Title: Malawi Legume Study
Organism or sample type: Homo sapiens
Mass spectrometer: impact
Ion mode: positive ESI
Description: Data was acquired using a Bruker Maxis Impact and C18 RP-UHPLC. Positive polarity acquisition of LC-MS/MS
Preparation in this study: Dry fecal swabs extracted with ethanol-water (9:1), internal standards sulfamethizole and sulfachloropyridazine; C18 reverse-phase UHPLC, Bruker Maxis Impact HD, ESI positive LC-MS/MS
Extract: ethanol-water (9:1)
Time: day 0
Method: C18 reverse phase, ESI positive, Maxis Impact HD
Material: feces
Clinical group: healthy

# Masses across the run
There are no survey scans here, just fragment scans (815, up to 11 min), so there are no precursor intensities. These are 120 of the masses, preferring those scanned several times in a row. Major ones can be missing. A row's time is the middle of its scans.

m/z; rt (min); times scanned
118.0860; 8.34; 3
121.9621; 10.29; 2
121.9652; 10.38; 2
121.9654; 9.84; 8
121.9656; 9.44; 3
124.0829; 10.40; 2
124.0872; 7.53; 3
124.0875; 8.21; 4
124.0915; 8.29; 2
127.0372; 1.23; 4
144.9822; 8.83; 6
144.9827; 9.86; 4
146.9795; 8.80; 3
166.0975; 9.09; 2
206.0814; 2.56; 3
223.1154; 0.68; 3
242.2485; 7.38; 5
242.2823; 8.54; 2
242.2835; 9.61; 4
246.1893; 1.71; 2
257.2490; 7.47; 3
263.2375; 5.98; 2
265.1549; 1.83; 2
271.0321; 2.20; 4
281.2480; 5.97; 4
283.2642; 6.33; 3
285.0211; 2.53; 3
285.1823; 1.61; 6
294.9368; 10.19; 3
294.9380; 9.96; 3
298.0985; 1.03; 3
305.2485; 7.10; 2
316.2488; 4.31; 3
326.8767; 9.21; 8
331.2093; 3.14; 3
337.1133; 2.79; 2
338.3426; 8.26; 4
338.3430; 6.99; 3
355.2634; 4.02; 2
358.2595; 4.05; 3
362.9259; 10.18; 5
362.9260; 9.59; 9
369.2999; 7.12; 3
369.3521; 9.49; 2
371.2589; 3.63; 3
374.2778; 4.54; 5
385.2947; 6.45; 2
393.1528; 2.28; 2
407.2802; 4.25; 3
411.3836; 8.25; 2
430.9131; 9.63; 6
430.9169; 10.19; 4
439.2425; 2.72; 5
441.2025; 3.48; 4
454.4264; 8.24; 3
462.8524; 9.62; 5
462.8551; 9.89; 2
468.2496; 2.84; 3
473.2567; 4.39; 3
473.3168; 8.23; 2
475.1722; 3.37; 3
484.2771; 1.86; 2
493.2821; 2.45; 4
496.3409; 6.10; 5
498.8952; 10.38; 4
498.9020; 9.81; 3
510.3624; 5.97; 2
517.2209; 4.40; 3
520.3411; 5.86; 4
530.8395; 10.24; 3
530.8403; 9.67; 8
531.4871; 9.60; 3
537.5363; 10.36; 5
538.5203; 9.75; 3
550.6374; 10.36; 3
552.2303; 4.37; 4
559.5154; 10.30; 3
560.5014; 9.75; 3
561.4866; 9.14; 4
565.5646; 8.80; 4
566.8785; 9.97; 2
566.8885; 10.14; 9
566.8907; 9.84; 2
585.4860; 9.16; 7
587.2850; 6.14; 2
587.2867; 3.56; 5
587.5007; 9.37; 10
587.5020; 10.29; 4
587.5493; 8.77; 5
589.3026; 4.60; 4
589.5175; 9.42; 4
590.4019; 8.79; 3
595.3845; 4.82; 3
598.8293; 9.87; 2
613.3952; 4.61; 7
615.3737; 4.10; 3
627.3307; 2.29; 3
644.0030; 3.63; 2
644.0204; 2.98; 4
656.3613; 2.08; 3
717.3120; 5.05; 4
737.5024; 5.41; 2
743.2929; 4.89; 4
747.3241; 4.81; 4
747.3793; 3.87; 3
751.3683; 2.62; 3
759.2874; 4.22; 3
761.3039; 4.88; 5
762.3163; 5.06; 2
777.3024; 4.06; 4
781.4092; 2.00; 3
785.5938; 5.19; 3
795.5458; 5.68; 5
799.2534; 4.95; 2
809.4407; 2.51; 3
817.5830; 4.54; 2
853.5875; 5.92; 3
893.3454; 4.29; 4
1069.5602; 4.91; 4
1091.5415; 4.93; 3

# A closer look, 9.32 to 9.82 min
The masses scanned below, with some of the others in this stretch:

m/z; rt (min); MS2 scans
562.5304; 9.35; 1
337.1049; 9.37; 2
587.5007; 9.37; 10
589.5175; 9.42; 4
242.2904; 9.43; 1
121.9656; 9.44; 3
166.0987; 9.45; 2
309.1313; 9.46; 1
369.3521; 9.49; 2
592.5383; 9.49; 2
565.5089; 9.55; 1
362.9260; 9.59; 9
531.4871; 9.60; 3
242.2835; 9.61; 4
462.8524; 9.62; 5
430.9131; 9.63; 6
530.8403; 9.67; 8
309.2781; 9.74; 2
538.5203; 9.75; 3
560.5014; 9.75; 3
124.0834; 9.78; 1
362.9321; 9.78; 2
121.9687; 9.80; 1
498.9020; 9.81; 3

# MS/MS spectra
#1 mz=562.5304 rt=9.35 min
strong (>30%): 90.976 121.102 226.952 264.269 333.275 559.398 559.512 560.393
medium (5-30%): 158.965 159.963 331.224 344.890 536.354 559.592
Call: Fragments with one fitting formula: 121.102 C9H13+. No confident formula. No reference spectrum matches.

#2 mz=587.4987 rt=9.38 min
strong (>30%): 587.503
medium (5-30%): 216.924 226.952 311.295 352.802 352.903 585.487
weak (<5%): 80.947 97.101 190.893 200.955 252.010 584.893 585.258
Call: Best ion formula, uncertain: C36H68NaO4+. A better scan would help confirm this.

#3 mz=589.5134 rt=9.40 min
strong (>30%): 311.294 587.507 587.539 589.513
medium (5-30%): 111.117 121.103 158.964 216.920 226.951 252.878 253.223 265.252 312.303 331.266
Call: Best ion formula, uncertain: C36H70NaO4+. A better scan would help confirm this.

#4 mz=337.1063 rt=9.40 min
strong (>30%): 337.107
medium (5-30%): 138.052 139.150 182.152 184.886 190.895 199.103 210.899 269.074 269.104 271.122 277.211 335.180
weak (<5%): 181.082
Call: Best ion formula, uncertain: C20H17O5+. A better scan would help confirm this.

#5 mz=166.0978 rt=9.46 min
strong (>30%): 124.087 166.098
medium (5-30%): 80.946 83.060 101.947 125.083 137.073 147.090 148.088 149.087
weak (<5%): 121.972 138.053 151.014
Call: Best ion formula, uncertain: C8H12N3O+. A better scan would help confirm this.
Peaks: 83.060 C4H7N2+ loss of C4H5NO; 124.087 C6H10N3+ loss of C2H2O; 148.088 C8H10N3+ loss of H2O; 166.098 precursor
Possible structures for C8H11N3O [M+H]+ (probability): N-(2,5-dimethylpyrimidin-4-yl)acetamide, CC(=O)Nc1nc(C)ncc1C (in silico) (0.04); N-(2,6-dimethylpyrimidin-4-yl)acetamide, CC(=O)Nc1cc(C)nc(C)n1 (in silico) (0.03); N-(4,6-dimethylpyrimidin-2-yl)acetamide, CC(=O)Nc1nc(C)cc(C)n1 (0.03); not listed (0.90)

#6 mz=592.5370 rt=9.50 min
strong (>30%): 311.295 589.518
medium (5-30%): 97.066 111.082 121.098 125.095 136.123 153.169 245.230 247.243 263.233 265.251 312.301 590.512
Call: Best ion formula, uncertain: C38H71O4+. What was isolated is the M+1 isotope of that ion.

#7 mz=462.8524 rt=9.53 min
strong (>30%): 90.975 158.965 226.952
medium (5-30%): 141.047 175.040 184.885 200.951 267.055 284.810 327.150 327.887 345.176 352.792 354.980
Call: Likely salt cluster ion: C4H8O10Cl2Na6K+. A better scan would help confirm this.

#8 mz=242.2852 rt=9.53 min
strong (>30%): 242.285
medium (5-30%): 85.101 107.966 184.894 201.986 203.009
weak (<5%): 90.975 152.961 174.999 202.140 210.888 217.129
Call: Best ion formula, uncertain: C16H36N+.

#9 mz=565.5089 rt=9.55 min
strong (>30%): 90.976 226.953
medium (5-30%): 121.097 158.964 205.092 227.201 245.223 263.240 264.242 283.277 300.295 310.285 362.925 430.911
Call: No confident formula. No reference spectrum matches.

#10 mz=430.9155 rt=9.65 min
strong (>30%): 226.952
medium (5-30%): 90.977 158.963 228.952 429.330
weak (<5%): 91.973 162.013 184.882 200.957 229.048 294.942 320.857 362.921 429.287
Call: Likely salt cluster ion.

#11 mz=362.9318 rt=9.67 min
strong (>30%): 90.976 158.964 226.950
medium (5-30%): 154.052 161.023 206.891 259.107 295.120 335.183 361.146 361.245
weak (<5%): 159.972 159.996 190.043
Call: Likely inorganic or metal-containing ion.

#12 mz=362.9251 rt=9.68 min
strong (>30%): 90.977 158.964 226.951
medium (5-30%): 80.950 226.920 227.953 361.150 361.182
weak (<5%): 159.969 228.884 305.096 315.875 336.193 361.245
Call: Likely salt cluster ion.

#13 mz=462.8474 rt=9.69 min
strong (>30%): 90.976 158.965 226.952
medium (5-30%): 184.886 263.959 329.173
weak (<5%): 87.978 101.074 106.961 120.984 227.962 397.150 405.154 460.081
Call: Likely inorganic or metal-containing ion. A better scan would help confirm this.

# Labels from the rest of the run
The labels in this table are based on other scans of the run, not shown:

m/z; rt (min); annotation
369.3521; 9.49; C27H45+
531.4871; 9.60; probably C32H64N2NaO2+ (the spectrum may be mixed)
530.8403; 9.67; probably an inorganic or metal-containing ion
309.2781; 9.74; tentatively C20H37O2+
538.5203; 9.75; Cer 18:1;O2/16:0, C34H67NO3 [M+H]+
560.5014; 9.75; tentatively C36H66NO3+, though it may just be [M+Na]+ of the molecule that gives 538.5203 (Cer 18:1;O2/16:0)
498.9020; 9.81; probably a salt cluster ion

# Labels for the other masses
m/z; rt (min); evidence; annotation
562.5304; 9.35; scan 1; not assigned
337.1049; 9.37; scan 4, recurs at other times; tentatively C20H17O5+ (perhaps background, or a peak's tail)
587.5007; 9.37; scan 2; tentatively C36H68NaO4+
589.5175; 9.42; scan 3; tentatively C36H70NaO4+
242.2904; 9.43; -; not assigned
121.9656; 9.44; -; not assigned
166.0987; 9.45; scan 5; tentatively C8H12N3O+
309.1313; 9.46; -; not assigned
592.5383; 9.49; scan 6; perhaps an isotope peak of C38H71O4+
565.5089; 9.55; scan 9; not assigned
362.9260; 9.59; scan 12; probably a salt cluster ion
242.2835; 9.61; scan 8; tentatively C16H36N+
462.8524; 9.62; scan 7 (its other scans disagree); probably a salt cluster ion
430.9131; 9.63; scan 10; probably a salt cluster ion
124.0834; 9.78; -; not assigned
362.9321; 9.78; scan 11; probably an inorganic or metal-containing ion
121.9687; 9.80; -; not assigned